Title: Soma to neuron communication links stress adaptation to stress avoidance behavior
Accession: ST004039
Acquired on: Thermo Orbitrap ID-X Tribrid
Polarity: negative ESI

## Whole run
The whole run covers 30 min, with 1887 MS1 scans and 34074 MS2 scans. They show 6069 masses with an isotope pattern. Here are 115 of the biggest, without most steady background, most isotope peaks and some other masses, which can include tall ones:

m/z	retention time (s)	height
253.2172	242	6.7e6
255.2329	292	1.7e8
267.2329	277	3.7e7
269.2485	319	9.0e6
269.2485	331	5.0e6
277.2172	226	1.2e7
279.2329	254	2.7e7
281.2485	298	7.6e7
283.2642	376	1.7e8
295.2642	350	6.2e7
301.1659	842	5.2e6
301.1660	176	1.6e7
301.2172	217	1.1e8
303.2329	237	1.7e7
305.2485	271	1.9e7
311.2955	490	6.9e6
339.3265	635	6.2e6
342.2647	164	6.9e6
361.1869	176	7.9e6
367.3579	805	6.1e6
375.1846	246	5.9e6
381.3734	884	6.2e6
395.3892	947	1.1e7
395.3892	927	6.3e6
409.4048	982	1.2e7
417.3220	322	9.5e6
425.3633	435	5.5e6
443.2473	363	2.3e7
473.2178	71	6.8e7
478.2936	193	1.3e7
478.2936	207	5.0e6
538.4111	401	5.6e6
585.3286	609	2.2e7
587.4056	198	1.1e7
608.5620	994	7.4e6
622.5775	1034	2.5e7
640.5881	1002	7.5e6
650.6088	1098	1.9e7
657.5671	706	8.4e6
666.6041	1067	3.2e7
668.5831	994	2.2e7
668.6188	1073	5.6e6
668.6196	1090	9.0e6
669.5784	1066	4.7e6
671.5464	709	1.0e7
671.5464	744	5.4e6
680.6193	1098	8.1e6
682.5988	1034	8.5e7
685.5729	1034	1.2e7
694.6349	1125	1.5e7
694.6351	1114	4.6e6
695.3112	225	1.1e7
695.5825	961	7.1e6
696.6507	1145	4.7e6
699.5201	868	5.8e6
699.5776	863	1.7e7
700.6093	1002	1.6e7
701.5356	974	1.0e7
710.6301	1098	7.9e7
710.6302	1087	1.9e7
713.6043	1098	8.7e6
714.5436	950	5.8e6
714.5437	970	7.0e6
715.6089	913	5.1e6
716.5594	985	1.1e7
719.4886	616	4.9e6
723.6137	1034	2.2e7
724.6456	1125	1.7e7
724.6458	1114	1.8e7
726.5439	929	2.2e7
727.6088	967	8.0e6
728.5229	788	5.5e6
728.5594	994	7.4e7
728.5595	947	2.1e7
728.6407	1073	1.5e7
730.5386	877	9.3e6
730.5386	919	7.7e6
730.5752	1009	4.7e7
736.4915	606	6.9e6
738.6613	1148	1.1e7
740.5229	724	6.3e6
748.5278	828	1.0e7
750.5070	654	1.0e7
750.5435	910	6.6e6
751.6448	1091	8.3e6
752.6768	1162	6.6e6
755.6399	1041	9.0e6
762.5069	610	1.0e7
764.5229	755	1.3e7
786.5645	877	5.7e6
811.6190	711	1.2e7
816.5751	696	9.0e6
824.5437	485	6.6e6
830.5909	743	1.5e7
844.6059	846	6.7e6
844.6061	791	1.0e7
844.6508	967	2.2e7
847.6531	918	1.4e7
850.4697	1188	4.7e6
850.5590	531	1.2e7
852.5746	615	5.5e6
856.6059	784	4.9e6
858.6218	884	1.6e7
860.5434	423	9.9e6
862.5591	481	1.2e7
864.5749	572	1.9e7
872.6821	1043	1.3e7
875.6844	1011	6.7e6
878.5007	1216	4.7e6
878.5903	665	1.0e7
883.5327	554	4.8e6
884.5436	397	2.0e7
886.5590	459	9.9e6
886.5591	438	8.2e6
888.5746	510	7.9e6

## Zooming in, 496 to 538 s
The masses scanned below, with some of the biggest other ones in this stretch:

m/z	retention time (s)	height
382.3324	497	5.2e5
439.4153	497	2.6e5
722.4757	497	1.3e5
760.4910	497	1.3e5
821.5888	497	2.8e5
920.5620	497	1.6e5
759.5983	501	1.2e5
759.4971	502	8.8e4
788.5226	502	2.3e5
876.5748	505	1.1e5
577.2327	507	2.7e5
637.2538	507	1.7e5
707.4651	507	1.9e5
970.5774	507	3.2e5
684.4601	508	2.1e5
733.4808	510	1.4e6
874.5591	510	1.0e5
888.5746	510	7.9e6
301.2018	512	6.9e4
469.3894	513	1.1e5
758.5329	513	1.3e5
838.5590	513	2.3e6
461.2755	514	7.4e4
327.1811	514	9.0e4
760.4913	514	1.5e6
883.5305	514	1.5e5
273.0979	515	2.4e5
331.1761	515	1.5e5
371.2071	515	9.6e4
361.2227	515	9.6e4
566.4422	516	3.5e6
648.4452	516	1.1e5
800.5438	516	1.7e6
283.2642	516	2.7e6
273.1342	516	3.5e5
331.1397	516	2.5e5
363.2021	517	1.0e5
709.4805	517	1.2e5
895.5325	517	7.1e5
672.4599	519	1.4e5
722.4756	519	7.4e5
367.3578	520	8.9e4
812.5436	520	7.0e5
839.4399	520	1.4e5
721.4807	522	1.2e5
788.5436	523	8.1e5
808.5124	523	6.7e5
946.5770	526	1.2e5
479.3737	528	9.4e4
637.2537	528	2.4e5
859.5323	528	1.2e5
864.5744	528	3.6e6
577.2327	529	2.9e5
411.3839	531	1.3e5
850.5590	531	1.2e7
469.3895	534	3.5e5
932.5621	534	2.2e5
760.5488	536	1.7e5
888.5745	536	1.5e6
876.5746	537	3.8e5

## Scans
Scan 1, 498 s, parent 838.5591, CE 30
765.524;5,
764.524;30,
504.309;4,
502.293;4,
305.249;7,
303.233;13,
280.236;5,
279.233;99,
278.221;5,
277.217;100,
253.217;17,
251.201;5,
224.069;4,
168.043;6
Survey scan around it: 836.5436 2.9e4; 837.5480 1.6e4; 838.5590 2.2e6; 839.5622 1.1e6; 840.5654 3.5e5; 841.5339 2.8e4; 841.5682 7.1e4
Level 3: PC 18:2_18:3 | C44H78NO8P | [M+CH3COO]-.
Fragment ions:
  m/z 168.043 C4H11NO4P-
  m/z 251.201 C16H27O2-
  m/z 253.217 C16H29O2-
  m/z 277.217 C18H29O2-
  m/z 279.233 C18H31O2-
  m/z 303.233 C20H31O2-
  m/z 305.249 C20H33O2-
  m/z 764.524 C43H75NO8P-

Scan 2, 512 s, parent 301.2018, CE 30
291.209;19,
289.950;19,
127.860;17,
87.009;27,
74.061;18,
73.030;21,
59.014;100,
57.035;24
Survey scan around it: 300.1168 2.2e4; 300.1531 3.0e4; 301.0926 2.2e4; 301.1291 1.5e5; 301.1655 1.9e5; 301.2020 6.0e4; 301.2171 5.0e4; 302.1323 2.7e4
Composition C16H29O5-; not identified further. Estimated probability 0.97.
Fragment ions:
  m/z 57.035 C3H5O-
  m/z 59.014 C2H3O2-
  m/z 73.030 C3H5O2-
  m/z 87.009 C3H3O3-

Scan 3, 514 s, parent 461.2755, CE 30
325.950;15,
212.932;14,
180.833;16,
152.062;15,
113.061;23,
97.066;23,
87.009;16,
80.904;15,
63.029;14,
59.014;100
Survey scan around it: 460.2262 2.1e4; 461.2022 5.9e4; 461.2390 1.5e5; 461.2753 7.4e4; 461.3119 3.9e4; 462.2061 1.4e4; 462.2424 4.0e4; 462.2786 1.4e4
Ion formula probably C23H41O9-. Another ion of the same compound would help confirm this. Estimated probability 0.56. The spectrum may be mixed.
Fragment ions:
  m/z 59.014 C2H3O2-
  m/z 87.009 C3H3O3-
  m/z 97.066 C6H9O-
  m/z 113.061 C6H9O2-

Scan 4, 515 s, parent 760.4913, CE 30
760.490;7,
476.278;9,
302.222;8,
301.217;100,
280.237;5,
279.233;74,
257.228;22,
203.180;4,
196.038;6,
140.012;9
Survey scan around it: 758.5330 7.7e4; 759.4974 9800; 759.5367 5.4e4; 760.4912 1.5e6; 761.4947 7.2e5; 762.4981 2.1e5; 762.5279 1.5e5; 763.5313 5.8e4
Fragments are those of a phosphatidylethanolamine. Mass fits PE 18:2_20:5, C43H72NO8P, as [M-H]-.
Fragment ions:
  m/z 140.012 C2H7NO4P-
  m/z 196.038 C5H11NO5P-
  m/z 203.180 C15H23-
  m/z 257.228 C19H29-
  m/z 279.233 C18H31O2-
  m/z 301.217 C20H29O2-
  m/z 476.278 C23H43NO7P-
  m/z 760.490 C43H71NO8P- precursor

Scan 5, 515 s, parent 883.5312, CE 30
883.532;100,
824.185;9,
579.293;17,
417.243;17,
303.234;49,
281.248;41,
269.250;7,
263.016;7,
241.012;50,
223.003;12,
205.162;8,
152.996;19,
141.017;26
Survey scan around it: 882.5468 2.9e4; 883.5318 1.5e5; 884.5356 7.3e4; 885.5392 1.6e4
Level 3: PI 18:1_20:4 | C47H81O13P | [M-H]-.
Fragment ions:
  m/z 152.996 C3H6O5P-
  m/z 241.012 C6H10O8P-
  m/z 281.248 C18H33O2-
  m/z 303.234 C20H31O2-
  m/z 417.243 C28H33O3-
  m/z 579.293 C27H48O11P-
  m/z 883.532 C47H80O13P- precursor

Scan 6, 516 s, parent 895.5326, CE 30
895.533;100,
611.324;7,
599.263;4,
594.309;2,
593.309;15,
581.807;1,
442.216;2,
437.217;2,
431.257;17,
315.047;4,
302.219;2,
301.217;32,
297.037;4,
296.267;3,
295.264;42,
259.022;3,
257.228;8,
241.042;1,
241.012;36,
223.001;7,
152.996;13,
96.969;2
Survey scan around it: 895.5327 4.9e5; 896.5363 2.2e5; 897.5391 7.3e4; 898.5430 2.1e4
Lipid: PI 19:1_20:5 (C48H81O13P, [M-H]-). Chain lengths come from the fragments; sn-positions and double-bond positions are open.
Fragment ions:
  m/z 96.969 H2O4P-
  m/z 152.996 C3H6O5P-
  m/z 223.001 C6H8O7P-
  m/z 241.012 C6H10O8P-
  m/z 257.228 C19H29-
  m/z 259.022 C6H12O9P-
  m/z 295.264 C19H35O2-
  m/z 297.037 C9H14O9P-
  m/z 301.217 C20H29O2-
  m/z 431.257 C22H40O6P-
  m/z 593.309 C28H50O11P-
  m/z 599.263 C29H44O11P-
  m/z 895.533 C48H80O13P- precursor

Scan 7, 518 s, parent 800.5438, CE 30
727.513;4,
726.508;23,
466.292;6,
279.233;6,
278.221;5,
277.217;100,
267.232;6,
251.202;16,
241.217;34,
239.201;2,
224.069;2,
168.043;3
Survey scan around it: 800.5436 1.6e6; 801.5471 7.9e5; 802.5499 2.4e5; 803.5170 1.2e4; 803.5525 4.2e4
Fragments are those of a phosphatidylcholine. Mass fits PC 15:0_18:3, C41H76NO8P, as [M+CH3COO]-.
Fragment ions:
  m/z 241.217 C15H29O2-
  m/z 251.202 C16H27O2-
  m/z 267.232 C17H31O2-
  m/z 277.217 C18H29O2-
  m/z 279.233 C18H31O2-
  m/z 726.508 C40H73NO8P-

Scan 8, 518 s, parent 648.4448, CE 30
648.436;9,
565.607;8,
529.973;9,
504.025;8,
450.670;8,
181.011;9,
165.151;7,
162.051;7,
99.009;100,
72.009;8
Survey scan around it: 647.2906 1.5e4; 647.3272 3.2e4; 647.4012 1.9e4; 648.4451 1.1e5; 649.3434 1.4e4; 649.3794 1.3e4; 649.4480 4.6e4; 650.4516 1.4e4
No formula scored well. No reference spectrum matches.

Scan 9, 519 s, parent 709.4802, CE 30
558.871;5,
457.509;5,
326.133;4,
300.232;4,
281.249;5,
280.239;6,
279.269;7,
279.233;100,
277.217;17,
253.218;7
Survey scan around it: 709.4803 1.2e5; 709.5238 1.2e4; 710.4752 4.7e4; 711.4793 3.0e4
Ion C40H70O8P-, likely [M-H]- of C40H71O8P; structure open. Estimated probability 0.97.
Fragment ions:
  m/z 277.217 C18H29O2-
  m/z 279.233 C18H31O2-
  m/z 279.269 C19H35O-
  m/z 281.249 C18H33O2-
Ranked candidates for C40H71O8P [M-H]-:
  CCC=CCC=CCC=CCCCCCCCC(=O)OC(COC(=O)CCCCCCCC=CCCCCCCCC)COP(=O)(O)OC: 0.25
  CCC=CCC=CCC=CCCCCCCCCCC(=O)OC(COC(=O)CCCCCCCC=CCCCCCC)COP(=O)(O)OC: 0.07
  CCCCC=CCC=CCCCCCCCC(=O)OCC(COP(=O)(O)OCC)OC(=O)CCCCCCCC=CCC=CCCCCC: 0.06
  CCCC=CCC=CCCCCCCCC(=O)OCC(COP(=O)(O)OCCC)OC(=O)CCCCCCCC=CCC=CCCCCC: 0.04
  not listed: 0.58

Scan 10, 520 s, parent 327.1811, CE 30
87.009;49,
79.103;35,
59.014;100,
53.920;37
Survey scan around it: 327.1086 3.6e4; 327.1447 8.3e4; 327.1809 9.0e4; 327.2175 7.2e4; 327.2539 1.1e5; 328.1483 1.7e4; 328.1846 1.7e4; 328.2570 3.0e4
Composition C17H27O6-; not identified further. Estimated probability 0.91.
Fragment ions:
  m/z 59.014 C2H3O2-
  m/z 87.009 C3H3O3-

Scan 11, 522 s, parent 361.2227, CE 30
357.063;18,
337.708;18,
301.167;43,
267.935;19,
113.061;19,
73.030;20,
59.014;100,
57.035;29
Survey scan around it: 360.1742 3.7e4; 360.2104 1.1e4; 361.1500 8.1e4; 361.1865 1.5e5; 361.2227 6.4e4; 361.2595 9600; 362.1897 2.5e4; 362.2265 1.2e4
Composition C18H33O7-; not identified further. Estimated probability 0.99.
Fragment ions:
  m/z 57.035 C3H5O-
  m/z 59.014 C2H3O2-
  m/z 73.030 C3H5O2-
  m/z 113.061 C6H9O2-

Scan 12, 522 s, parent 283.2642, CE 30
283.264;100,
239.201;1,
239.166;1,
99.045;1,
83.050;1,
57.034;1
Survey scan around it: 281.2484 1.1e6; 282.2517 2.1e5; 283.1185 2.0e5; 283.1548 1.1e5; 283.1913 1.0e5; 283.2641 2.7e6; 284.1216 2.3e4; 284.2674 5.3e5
Composition C18H35O2-; not identified further. May be an in-source fragment. Estimated probability 1.00.
Fragment ions:
  m/z 57.034 C3H5O-
  m/z 83.050 C5H7O-
  m/z 99.045 C5H7O2-
  m/z 239.201 C15H27O2-
  m/z 283.264 C18H35O2- precursor

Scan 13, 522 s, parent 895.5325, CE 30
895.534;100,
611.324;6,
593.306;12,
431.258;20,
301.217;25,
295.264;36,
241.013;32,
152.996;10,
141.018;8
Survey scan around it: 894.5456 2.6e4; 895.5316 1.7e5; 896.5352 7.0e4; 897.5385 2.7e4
[M-H]- of PI 19:1_20:5, C48H81O13P (rule-based lipid annotation).
Fragment ions:
  m/z 152.996 C3H6O5P-
  m/z 241.013 C6H10O8P-
  m/z 295.264 C19H35O2-
  m/z 301.217 C20H29O2-
  m/z 431.258 C22H40O6P-
  m/z 895.534 C48H80O13P- precursor

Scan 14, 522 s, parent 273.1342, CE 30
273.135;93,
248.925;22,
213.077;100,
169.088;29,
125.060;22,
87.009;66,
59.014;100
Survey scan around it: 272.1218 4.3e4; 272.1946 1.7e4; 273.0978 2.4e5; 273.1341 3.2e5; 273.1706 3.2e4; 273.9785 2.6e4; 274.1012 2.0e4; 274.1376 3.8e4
Composition C13H21O6-; not identified further. Estimated probability 1.00.
Fragment ions:
  m/z 59.014 C2H3O2-
  m/z 87.009 C3H3O3-
  m/z 125.060 C7H9O2-
  m/z 169.088 C9H13O3-
  m/z 213.077 C10H13O5-
  m/z 273.135 C13H21O6- precursor

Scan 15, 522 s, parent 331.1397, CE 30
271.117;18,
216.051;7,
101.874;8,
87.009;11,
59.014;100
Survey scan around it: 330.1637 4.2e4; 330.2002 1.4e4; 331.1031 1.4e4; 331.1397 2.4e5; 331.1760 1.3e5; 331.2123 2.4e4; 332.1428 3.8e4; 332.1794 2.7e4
Composition C15H23O8-; not identified further. Estimated probability 0.99.
Fragment ions:
  m/z 59.014 C2H3O2-
  m/z 87.009 C3H3O3-

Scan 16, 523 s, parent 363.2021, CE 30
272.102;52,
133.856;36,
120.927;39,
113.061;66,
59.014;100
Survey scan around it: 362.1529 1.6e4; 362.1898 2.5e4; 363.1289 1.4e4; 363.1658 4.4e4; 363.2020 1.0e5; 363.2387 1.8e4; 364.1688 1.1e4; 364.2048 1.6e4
Composition C17H31O8-; not identified further. Estimated probability 0.93.
Fragment ions:
  m/z 59.014 C2H3O2-
  m/z 113.061 C6H9O2-

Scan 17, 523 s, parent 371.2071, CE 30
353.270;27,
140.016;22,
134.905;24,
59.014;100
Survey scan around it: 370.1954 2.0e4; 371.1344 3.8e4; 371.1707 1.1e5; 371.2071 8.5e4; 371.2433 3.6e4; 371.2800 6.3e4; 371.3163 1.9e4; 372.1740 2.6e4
Composition C19H31O7-; not identified further. Estimated probability 0.96.
Fragment ions:
  m/z 59.014 C2H3O2-

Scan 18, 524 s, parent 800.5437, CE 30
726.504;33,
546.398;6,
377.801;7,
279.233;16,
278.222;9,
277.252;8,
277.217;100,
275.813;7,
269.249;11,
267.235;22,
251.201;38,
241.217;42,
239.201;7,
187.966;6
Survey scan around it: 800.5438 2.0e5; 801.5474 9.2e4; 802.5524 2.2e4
[M+CH3COO]- of PC 15:0_18:3, C41H76NO8P (rule-based lipid annotation).
Fragment ions:
  m/z 239.201 C15H27O2-
  m/z 241.217 C15H29O2-
  m/z 251.201 C16H27O2-
  m/z 269.249 C17H33O2-
  m/z 277.217 C18H29O2-
  m/z 279.233 C18H31O2-

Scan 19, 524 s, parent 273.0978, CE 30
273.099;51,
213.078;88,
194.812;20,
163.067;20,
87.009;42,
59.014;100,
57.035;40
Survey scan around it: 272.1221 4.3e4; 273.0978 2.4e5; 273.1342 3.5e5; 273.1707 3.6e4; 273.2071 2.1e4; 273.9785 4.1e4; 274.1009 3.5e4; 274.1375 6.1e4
Composition C12H17O7-; not identified further. Estimated probability 0.99.
Fragment ions:
  m/z 57.035 C3H5O-
  m/z 59.014 C2H3O2-
  m/z 87.009 C3H3O3-
  m/z 213.078 C10H13O5-
  m/z 273.099 C12H17O7- precursor

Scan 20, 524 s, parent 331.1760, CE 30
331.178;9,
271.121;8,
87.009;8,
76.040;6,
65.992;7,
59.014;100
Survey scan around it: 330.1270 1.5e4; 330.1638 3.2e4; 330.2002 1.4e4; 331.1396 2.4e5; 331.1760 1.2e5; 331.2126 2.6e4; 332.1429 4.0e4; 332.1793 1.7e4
Composition C16H27O7-; not identified further. Estimated probability 0.98.
Fragment ions:
  m/z 59.014 C2H3O2-
  m/z 87.009 C3H3O3-
  m/z 331.178 C16H27O7- precursor

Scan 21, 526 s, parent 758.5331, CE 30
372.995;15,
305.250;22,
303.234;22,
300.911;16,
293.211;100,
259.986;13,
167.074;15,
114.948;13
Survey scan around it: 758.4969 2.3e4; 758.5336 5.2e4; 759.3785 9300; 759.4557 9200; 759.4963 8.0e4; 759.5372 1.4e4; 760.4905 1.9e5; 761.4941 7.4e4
Composition C41H77NO9P-; not identified further. A better scan would help confirm this.

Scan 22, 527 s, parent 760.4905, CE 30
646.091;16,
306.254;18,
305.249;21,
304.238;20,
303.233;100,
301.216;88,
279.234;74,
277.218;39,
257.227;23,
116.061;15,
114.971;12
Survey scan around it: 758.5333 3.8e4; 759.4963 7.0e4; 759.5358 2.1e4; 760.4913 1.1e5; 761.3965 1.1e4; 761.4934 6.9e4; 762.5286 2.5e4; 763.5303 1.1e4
Probably PE 38:7, C43H72NO8P, as [M-H]-. Estimated probability 0.88.
Fragment ions:
  m/z 257.227 C19H29-
  m/z 279.234 C18H31O2-
  m/z 303.233 C20H31O2-
  m/z 305.249 C20H33O2-

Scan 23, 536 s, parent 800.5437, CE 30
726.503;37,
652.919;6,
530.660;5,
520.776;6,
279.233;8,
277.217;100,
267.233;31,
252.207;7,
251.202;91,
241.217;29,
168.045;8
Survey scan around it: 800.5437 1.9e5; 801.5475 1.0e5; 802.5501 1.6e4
Ion formula probably C43H79NO10P-.
Fragment ions:
  m/z 168.045 C11H6NO-
  m/z 241.217 C15H29O2-
  m/z 251.202 C16H27O2-
  m/z 267.233 C17H31O2-
  m/z 277.217 C18H29O2-
  m/z 279.233 C18H31O2-

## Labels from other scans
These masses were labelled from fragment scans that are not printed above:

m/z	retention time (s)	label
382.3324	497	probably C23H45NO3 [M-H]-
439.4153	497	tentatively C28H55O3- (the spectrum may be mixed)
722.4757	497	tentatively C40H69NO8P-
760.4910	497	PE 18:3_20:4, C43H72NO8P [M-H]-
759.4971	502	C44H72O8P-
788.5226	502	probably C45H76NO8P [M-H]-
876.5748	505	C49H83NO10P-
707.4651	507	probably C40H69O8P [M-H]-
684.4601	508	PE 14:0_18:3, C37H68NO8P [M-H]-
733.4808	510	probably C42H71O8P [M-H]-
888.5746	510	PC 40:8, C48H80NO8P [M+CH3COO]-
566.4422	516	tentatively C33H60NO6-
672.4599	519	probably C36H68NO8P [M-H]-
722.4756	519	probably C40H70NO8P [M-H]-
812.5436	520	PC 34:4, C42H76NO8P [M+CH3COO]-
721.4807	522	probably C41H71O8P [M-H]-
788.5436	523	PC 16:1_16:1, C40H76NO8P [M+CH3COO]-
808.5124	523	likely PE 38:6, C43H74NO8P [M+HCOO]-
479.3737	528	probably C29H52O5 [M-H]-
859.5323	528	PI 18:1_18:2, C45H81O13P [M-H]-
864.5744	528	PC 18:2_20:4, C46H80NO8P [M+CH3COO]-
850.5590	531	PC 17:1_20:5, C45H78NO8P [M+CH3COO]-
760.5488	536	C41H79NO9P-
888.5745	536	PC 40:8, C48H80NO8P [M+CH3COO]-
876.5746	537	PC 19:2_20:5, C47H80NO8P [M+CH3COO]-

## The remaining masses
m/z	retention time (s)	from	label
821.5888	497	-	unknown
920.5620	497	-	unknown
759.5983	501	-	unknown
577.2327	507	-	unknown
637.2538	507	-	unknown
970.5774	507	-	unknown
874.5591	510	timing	probably [M+HCOO]- of the molecule that gives 888.5746 (PC 40:8)
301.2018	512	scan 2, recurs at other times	C16H29O5- (perhaps background, or a peak's tail)
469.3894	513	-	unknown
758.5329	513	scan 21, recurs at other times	probably C41H77NO9P- (perhaps background, or a peak's tail)
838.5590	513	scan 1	PC 18:2_18:3, C44H78NO8P [M+CH3COO]-
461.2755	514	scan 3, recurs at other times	tentatively C23H41O9- (the spectrum may be mixed) (perhaps background, or a peak's tail)
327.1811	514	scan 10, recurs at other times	C17H27O6- (perhaps background, or a peak's tail)
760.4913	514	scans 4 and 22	PE 18:2_20:5, C43H72NO8P [M-H]-
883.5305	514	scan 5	PI 18:1_20:4, C47H81O13P [M-H]-
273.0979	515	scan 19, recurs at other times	C12H17O7- (perhaps background, or a peak's tail)
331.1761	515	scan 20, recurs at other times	C16H27O7- (perhaps background, or a peak's tail)
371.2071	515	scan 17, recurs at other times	C19H31O7- (perhaps background, or a peak's tail)
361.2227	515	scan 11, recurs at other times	C18H33O7- (perhaps background, or a peak's tail)
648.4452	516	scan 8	unknown
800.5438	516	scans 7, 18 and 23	PC 15:0_18:3, C41H76NO8P [M+CH3COO]-
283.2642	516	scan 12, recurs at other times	C18H35O2- (perhaps background, or a peak's tail)
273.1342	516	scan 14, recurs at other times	C13H21O6- (perhaps background, or a peak's tail)
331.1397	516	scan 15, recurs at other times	C15H23O8- (perhaps background, or a peak's tail)
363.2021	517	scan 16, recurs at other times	C17H31O8- (perhaps background, or a peak's tail)
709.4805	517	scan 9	probably C40H71O8P [M-H]-
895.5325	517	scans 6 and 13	PI 19:1_20:5, C48H81O13P [M-H]-
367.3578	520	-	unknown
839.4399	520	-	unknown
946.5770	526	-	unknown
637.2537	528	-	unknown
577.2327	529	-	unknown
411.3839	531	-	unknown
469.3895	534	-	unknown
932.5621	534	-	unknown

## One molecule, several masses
- At 510 s, 2 masses probably come from one molecule, PC 40:8 (C48H80NO8P): 888.5746 [M+CH3COO]- and 874.5591 [M+HCOO]-.